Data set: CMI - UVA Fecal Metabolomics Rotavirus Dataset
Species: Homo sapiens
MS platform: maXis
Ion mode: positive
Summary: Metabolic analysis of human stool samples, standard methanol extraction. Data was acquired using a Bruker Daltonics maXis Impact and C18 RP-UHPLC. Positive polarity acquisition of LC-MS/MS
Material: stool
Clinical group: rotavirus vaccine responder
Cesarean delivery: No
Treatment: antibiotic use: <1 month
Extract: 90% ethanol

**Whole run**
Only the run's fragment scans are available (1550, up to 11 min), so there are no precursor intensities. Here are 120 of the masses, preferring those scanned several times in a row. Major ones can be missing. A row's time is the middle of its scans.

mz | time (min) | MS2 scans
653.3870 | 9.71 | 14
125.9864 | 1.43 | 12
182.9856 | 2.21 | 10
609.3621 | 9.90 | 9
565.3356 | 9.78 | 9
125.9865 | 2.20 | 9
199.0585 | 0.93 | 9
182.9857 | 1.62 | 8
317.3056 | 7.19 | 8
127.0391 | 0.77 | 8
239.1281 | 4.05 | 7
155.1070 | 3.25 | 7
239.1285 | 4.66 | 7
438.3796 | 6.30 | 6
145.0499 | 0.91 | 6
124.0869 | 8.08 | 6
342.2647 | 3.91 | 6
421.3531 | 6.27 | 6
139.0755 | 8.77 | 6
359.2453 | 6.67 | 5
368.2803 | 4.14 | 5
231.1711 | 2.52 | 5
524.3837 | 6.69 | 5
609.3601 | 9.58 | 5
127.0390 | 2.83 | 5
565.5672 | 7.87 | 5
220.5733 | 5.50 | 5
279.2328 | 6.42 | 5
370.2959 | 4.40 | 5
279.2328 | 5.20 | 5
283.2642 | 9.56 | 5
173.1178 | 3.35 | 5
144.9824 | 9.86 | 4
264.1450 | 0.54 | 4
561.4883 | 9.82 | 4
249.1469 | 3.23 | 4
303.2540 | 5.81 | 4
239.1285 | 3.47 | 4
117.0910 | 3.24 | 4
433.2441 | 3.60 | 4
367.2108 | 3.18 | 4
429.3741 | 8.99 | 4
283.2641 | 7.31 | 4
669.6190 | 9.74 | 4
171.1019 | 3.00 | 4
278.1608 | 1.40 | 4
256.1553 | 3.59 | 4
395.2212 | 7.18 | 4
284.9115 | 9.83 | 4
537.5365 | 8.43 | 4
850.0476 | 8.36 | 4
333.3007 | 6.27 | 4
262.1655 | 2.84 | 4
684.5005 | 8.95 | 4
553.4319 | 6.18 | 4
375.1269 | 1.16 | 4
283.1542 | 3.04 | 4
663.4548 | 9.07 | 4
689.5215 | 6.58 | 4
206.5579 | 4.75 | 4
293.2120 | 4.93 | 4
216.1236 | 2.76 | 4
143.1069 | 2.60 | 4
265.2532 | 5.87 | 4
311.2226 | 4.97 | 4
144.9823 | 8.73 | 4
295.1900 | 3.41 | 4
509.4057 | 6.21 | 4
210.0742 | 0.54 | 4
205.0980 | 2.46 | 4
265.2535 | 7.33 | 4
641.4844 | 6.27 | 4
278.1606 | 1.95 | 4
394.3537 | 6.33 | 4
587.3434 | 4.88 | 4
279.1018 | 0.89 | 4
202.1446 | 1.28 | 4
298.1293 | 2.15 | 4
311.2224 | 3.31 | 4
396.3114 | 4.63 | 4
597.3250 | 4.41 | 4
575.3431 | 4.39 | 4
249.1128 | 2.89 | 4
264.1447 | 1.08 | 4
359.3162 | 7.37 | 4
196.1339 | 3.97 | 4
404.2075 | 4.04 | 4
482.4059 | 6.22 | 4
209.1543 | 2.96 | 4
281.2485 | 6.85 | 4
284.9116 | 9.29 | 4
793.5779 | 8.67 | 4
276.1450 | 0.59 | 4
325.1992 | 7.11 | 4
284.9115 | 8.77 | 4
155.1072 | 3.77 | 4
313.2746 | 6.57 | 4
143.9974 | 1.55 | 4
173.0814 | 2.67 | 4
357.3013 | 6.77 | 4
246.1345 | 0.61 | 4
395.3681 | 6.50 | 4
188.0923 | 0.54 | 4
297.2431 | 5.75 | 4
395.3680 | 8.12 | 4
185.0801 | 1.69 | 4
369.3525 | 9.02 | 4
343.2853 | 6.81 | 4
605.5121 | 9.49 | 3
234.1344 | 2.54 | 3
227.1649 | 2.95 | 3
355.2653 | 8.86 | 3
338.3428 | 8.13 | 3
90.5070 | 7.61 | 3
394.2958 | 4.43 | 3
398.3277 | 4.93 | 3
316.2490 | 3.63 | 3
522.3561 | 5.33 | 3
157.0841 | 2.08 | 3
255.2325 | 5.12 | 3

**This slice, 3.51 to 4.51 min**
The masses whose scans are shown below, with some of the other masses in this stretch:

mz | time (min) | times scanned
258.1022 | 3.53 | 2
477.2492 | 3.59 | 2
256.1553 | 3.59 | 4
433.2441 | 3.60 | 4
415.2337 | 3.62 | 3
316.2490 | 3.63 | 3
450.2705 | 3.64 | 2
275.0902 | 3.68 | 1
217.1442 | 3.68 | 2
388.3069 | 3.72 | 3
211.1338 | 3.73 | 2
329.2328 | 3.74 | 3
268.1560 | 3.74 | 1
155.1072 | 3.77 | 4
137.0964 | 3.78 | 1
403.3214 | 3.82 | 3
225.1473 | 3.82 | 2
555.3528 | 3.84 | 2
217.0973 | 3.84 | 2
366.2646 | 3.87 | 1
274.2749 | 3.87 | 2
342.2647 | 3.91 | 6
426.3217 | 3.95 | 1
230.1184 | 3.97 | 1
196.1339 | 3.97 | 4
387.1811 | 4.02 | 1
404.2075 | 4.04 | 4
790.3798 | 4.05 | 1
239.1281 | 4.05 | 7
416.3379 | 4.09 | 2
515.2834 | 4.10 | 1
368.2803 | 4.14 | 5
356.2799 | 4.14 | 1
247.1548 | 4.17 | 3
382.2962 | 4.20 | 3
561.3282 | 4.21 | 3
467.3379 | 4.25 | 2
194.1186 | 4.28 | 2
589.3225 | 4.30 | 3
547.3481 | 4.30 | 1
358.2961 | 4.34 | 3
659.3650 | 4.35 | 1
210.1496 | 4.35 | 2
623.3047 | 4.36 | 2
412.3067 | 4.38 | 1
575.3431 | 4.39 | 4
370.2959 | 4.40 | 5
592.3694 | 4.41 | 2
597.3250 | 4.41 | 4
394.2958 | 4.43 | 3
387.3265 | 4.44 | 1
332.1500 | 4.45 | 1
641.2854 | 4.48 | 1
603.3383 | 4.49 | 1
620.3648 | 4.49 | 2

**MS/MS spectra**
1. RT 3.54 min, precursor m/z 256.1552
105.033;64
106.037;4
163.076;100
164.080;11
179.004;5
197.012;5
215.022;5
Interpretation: Likely formula C13H18O4 ([M+NH4]+, ion C13H22NO4+). Likely class: Benzene and substituted derivatives.
Ranked candidates for C13H18O4 [M+NH4]+: 1-(2-hydroxypropoxy)propan-2-yl benzoate, CC(O)COCC(C)OC(=O)c1ccccc1 (28%); 1-(1-hydroxypropan-2-yloxy)propan-2-yl benzoate, CC(CO)OCC(C)OC(=O)c1ccccc1 (9%); 2-(2-hydroxypropoxy)propyl benzoate, CC(O)COC(C)COC(=O)c1ccccc1 (7%); 2-(1-hydroxypropan-2-yloxy)propyl benzoate, CC(CO)OC(C)COC(=O)c1ccccc1 (3%); other (53%)
Peaks: 105.033 C7H5O+; 163.076 C10H11O2+

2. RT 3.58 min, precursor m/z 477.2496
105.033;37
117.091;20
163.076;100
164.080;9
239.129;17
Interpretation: Appears at about the same time as scan 1, and the two masses fit one molecule, C13H18O4, as [M+NH4]+ there and [2M+H]+ here. So this ion is probably C26H37O8+.
Peaks: 105.033 C7H5O+; 117.091 C6H13O2+; 163.076 C10H11O2+

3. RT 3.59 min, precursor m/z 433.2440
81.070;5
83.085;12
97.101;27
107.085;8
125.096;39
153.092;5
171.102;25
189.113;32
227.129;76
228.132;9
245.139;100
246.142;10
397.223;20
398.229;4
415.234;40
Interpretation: Best ion formula, uncertain: C21H37O9+.
Peaks: 81.070 C6H9+; 83.085 C6H11+; 97.101 C7H13+; 107.085 C8H11+; 125.096 C8H13O+; 153.092 C9H13O2+; 171.102 C9H15O3+; 189.113 C9H17O4+; 245.139 C12H21O5+; 397.223 C21H33O7+ (loss of 2 H2O); 415.234 C21H35O8+ (loss of H2O)

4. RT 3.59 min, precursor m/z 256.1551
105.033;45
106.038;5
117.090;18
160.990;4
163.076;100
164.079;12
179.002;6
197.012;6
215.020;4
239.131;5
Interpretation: Likely formula C13H18O4 ([M+NH4]+, ion C13H22NO4+). Likely class: Benzene and substituted derivatives.
Ranked candidates for C13H18O4 [M+NH4]+: 1-(2-hydroxypropoxy)propan-2-yl benzoate, CC(O)COCC(C)OC(=O)c1ccccc1 (28%); 1-(1-hydroxypropan-2-yloxy)propan-2-yl benzoate, CC(CO)OCC(C)OC(=O)c1ccccc1 (9%); 2-(2-hydroxypropoxy)propyl benzoate, CC(O)COC(C)COC(=O)c1ccccc1 (7%); 2-(1-hydroxypropan-2-yloxy)propyl benzoate, CC(CO)OC(C)COC(=O)c1ccccc1 (3%); other (53%)
Peaks: 105.033 C7H5O+; 117.090 C6H13O2+; 163.076 C10H11O2+

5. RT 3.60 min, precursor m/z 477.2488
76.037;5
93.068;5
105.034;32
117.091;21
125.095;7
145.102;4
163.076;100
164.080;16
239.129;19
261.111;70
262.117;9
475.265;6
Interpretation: Appears at about the same time as scan 1, and the two masses fit one molecule, C13H18O4, as [M+NH4]+ there and [2M+H]+ here. That would make the ion C26H37O8+.
Peaks: 105.034 C7H5O+; 117.091 C6H13O2+; 145.102 C11H13+; 163.076 C10H11O2+

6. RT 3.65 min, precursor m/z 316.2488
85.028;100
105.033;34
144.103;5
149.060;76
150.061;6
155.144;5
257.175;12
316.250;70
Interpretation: acylcarnitine; CAR 10:0; C17H33NO4; [M+H]+.
Peaks: 85.028 C4H5O2+; 105.033 C7H5O+; 144.103 C7H14NO2+; 149.060 C9H9O2+; 257.175 C14H25O4+ (loss of C3H9N); 316.250 C17H34NO4+ precursor

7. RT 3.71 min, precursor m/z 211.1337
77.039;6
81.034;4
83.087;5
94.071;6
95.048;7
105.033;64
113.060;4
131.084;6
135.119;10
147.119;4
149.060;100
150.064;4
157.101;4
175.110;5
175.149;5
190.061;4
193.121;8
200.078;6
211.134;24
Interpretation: Ion formula C12H19O3+; adduct and structure open. A better scan would help confirm this.
Peaks: 77.039 C6H5+; 81.034 C5H5O+; 105.033 C7H5O+; 113.060 C6H9O2+ (loss of C6H10O); 149.060 C9H9O2+; 157.101 C12H13+ (loss of 3 H2O); 211.134 C12H19O3+ precursor

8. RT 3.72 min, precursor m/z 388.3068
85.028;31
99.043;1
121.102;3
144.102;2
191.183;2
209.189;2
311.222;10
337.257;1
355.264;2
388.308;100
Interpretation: Fragments are those of a acylcarnitine. Mass fits CAR 14:0;O, C21H41NO5, as [M+H]+.
Peaks: 85.028 C4H5O2+; 121.102 C9H13+; 144.102 C7H14NO2+; 311.222 C18H31O4+; 388.308 C21H42NO5+ precursor

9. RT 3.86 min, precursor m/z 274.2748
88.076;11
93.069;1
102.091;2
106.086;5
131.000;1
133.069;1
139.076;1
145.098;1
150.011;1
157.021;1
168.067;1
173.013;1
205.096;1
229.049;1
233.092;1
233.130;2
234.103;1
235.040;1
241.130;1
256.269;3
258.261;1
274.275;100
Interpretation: Ion formula C16H36NO2+; adduct and structure open.
Peaks: 88.076 C4H10NO+; 102.091 C5H12NO+; 106.086 C4H12NO2+; 274.275 C16H36NO2+ precursor

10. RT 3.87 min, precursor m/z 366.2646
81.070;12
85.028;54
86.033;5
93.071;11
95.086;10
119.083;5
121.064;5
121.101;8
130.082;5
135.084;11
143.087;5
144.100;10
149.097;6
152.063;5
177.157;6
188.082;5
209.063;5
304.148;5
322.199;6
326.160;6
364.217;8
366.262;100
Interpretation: Ion formula C21H36NO4+; adduct and structure open.
Peaks: 81.070 C6H9+; 85.028 C4H5O2+; 93.071 C7H9+; 95.086 C7H11+; 121.101 C9H13+; 366.262 C21H36NO4+ precursor

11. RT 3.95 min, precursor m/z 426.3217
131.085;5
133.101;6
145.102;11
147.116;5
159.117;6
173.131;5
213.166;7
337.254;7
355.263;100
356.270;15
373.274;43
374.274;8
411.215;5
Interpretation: [M+NH4]+ of cholic acid (C24H40O5); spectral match. CC(CCC(=O)O)C1CCC2C3C(O)CC4CC(O)CCC4(C)C3CC(O)C12C. Class: Steroids and steroid derivatives.
Peaks: 131.085 C10H11+; 133.101 C10H13+; 145.102 C11H13+; 159.117 C12H15+; 355.263 C24H35O2+; 356.270 C24H36O2+•; 373.274 C24H37O3+ (loss of 2 H2O + NH3)

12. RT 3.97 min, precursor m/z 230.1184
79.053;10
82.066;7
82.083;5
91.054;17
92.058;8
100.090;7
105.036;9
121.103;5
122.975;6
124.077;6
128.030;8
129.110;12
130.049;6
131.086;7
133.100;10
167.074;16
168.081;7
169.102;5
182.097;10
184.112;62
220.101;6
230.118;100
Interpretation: Likely formula C14H15NO2 ([M+H]+, ion C14H16NO2+).
Peaks: 82.066 C5H8N+; 91.054 C7H7+; 131.086 C10H11+ (loss of C4H5NO2); 133.100 C10H13+ (loss of C4H3NO2); 167.074 C12H9N+•; 168.081 C12H10N+ (loss of C2H6O2); 169.102 C13H13+ (loss of CH3NO2); 182.097 C13H12N+ (loss of CH4O2); 184.112 C13H14N+ (loss of CH2O2); 230.118 C14H16NO2+ precursor

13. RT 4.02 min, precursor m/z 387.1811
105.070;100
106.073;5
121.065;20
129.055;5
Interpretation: [M+H]+ of C22H26O6; best candidate, uncertain: Cc1ccc(C2OC3COC(c4ccc(C)cc4)OC3C(C(O)CO)O2)cc1.
Ranked candidates for C22H26O6 [M+H]+: Cc1ccc(C2OC3COC(c4ccc(C)cc4)OC3C(C(O)CO)O2)cc1 (50%); Cc1ccc(C2OCC(C3OC(c4ccc(C)cc4)OC3C(O)CO)O2)cc1 (5%); Cc1ccc(C2OCC(C(O)C(O)C3COC(c4ccc(C)cc4)O3)O2)cc1 (4%); other (41%)
Peaks: 105.070 C8H9+; 121.065 C8H9O+; 129.055 C6H9O3+

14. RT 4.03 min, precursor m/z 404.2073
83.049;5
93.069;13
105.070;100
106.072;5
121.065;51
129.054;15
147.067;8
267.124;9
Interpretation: Appears at about the same time as scan 13, and the two masses fit one molecule, C22H26O6, as [M+H]+ there and [M+NH4]+ here. So this ion is probably C22H30NO6+.
Ranked candidates for C22H26O6 [M+NH4]+: Cc1ccc(C2OC3COC(c4ccc(C)cc4)OC3C(C(O)CO)O2)cc1 (47%); Cc1ccc(C2OCC(C(O)C(O)C3COC(c4ccc(C)cc4)O3)O2)cc1 (9%); Cc1ccccc1C1OC2COC(c3ccccc3C)OC2C(C(O)CO)O1 (4%); Cc1ccc(C2OCC(C3OC(c4ccc(C)cc4)OC3C(O)CO)O2)cc1 (3%); other (37%)
Peaks: 83.049 C5H7O+; 93.069 C7H9+; 105.070 C8H9+; 121.065 C8H9O+; 129.054 C6H9O3+; 267.124 C14H19O5+

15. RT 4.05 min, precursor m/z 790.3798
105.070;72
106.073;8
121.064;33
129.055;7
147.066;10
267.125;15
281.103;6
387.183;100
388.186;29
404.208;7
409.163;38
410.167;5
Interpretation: Elutes with scan 13, and together they fit one molecule, C22H26O6, as [M+H]+ there and [2M+NH4]+ here. Without that clue: Low-mass fragments fit 147.066 C6H11O4+, 129.055 C6H9O3+, 105.070 C8H9+. No formula scored well. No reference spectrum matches.

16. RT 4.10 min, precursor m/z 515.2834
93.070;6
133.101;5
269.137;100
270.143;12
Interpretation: Best ion formula, uncertain: C24H44NaO10+. Another ion of the same compound would help confirm this.

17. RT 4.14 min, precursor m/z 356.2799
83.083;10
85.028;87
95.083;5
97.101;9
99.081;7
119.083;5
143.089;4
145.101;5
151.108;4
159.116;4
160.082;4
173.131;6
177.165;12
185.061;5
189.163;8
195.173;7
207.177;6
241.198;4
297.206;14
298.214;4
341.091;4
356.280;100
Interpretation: Ion formula C20H38NO4+; adduct and structure open. Likely class: Fatty Acyls.
Peaks: 85.028 C4H5O2+; 97.101 C7H13+; 99.081 C6H11O+; 145.101 C11H13+; 177.165 C13H21+; 189.163 C14H21+; 297.206 C17H29O4+ (loss of C3H9N); 356.280 C20H38NO4+ precursor

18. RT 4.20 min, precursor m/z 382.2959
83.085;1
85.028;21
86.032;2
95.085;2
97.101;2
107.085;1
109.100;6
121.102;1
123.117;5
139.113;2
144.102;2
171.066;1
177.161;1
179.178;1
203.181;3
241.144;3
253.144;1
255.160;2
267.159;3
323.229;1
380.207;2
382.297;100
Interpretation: Ion formula C22H40NO4+; adduct and structure open.
Peaks: 85.028 C4H5O2+; 95.085 C7H11+; 97.101 C7H13+; 107.085 C8H11+; 109.100 C8H13+; 121.102 C9H13+; 123.117 C9H15+; 144.102 C7H14NO2+; 171.066 C8H11O4+; 241.144 C13H21O4+; 253.144 C14H21O4+; 267.159 C15H23O4+; 382.297 C22H40NO4+ precursor

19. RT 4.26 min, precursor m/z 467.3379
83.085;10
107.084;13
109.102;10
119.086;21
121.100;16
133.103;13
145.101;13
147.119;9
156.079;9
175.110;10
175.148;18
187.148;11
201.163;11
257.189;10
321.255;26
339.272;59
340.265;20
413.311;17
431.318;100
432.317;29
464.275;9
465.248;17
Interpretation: Ion formula C27H47O6+; adduct and structure open.

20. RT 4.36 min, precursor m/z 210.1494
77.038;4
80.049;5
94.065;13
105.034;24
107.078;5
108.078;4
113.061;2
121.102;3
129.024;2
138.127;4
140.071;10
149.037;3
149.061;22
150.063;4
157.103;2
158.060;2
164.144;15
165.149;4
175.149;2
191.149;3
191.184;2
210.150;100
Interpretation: Ion formula C12H20NO2+; adduct and structure open.
Peaks: 80.049 C5H6N+; 94.065 C6H8N+; 105.034 C7H5O+; 121.102 C9H13+ (loss of C3H7NO2); 138.127 C9H16N+ (loss of C3H4O2); 140.071 C7H10NO2+ (loss of C5H10); 164.144 C11H18N+ (loss of CH2O2); 210.150 C12H20NO2+ precursor

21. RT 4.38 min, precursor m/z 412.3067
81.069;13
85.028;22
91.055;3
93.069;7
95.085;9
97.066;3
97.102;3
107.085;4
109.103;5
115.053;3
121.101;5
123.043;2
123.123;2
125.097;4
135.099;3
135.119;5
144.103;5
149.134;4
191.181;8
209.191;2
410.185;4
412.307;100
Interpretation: Fragments are those of a acylcarnitine. Mass fits CAR 16:2;O, C23H41NO5, as [M+H]+.
Peaks: 81.069 C6H9+; 85.028 C4H5O2+; 91.055 C7H7+; 93.069 C7H9+; 97.102 C7H13+; 107.085 C8H11+; 121.101 C9H13+; 123.043 C7H7O2+; 125.097 C8H13O+; 412.307 C23H42NO5+ precursor

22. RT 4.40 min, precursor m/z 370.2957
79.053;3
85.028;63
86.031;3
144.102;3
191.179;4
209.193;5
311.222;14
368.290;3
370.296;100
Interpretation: CAR 14:1, C21H39NO4, [M+H]+; acylcarnitine by its class-specific fragments.
Peaks: 79.053 C6H7+; 85.028 C4H5O2+; 144.102 C7H14NO2+; 191.179 C14H23+; 311.222 C18H31O4+ (loss of C3H9N); 370.296 C21H40NO4+ precursor

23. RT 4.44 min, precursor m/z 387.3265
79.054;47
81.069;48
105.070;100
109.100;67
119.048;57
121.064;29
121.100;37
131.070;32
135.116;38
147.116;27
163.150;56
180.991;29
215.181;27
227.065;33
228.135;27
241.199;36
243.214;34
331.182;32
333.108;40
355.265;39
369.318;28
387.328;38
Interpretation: Ion formula C26H43O2+; adduct and structure open. Much of the strong signal is not assigned to this ion.

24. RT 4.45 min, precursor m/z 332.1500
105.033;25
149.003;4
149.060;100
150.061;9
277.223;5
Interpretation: Ion formula C18H22NO5+; adduct and structure open.
Peaks: 105.033 C7H5O+; 149.060 C9H9O2+

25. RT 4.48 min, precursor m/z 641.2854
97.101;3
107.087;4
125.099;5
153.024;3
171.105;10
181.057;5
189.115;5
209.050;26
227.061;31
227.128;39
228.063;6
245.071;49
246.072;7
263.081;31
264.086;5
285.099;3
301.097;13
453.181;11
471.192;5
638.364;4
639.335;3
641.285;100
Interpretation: No formula scored well. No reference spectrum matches.

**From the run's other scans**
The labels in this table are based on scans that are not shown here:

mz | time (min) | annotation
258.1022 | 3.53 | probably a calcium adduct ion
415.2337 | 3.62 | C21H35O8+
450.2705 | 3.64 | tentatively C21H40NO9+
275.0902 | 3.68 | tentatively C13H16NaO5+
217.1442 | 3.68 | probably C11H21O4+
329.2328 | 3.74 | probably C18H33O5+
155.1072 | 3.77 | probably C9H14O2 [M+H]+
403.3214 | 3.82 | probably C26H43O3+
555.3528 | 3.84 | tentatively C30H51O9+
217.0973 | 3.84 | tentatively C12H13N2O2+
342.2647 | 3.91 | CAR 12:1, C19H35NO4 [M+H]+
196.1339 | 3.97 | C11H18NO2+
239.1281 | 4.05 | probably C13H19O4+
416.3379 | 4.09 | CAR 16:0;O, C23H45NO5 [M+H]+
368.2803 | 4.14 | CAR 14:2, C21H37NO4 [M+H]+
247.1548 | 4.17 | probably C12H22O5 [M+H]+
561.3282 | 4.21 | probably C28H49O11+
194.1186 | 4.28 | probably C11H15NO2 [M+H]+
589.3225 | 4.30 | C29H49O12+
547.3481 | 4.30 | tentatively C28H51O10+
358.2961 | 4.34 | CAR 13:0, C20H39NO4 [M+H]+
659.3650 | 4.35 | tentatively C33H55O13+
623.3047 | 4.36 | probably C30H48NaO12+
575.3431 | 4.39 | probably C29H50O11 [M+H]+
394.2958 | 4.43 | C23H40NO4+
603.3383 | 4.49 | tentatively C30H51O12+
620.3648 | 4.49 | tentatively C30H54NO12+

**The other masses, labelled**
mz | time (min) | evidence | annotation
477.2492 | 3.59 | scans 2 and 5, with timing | probably [2M+H]+ of the molecule that gives 256.1553 (C13H18O4)
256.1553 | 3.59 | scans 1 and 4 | probably C13H18O4 [M+NH4]+
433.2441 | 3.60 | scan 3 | tentatively C21H37O9+
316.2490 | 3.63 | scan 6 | CAR 10:0, C17H33NO4 [M+H]+
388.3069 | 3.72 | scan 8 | CAR 14:0;O, C21H41NO5 [M+H]+
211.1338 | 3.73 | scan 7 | probably C12H19O3+
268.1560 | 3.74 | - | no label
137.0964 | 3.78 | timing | probably [M+H-H2O]+ of the molecule that gives 155.1072 (C9H14O2)
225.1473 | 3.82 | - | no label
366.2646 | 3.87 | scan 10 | C21H36NO4+
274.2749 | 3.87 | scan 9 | C16H36NO2+
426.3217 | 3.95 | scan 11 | putatively cholic acid, C24H40O5 [M+NH4]+
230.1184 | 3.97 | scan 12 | probably C14H15NO2 [M+H]+
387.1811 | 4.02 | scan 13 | tentatively Cc1ccc(C2OC3COC(c4ccc(C)cc4)OC3C(C(O)CO)O2)cc1, C22H26O6 [M+H]+
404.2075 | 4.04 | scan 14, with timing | probably [M+NH4]+ of the molecule that gives 387.1811 (C22H26O6)
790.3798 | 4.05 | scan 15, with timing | probably [2M+NH4]+ of the molecule that gives 387.1811 (C22H26O6)
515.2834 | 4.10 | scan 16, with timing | probably [2M+Na]+ of the molecule that gives 247.1548 (C12H22O5)
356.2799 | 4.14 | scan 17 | C20H38NO4+
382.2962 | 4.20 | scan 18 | C22H40NO4+
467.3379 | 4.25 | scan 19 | probably C27H47O6+
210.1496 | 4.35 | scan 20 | C12H20NO2+
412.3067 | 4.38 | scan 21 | CAR 16:2;O, C23H41NO5 [M+H]+
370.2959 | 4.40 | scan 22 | CAR 14:1, C21H39NO4 [M+H]+
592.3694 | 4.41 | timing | probably [M+NH4]+ of the molecule that gives 575.3431 (C29H50O11)
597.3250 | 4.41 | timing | probably [M+Na]+ of the molecule that gives 575.3431 (C29H50O11)
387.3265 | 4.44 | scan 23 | probably C26H43O2+ (the spectrum may be mixed)
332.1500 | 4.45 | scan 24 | C18H22NO5+
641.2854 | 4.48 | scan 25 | no label

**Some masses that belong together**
- At 3.59 min, 2 masses probably come from one molecule, C13H18O4: 256.1553 [M+NH4]+ and 477.2492 [2M+H]+.
- At 3.77 min, 2 masses probably come from one molecule, C9H14O2: 155.1072 [M+H]+ and 137.0964 [M+H-H2O]+.
- At 4.02 min, 3 masses probably come from one molecule, tentatively Cc1ccc(C2OC3COC(c4ccc(C)cc4)OC3C(C(O)CO)O2)cc1 (C22H26O6): 387.1811 [M+H]+, 404.2075 [M+NH4]+ and 790.3798 [2M+NH4]+.
- At 4.17 min, 2 masses probably come from one molecule, C12H22O5: 247.1548 [M+H]+ and 515.2834 [2M+Na]+.
- At 4.39 min, 3 masses probably come from one molecule, C29H50O11: 575.3431 [M+H]+, 597.3250 [M+Na]+ and 592.3694 [M+NH4]+.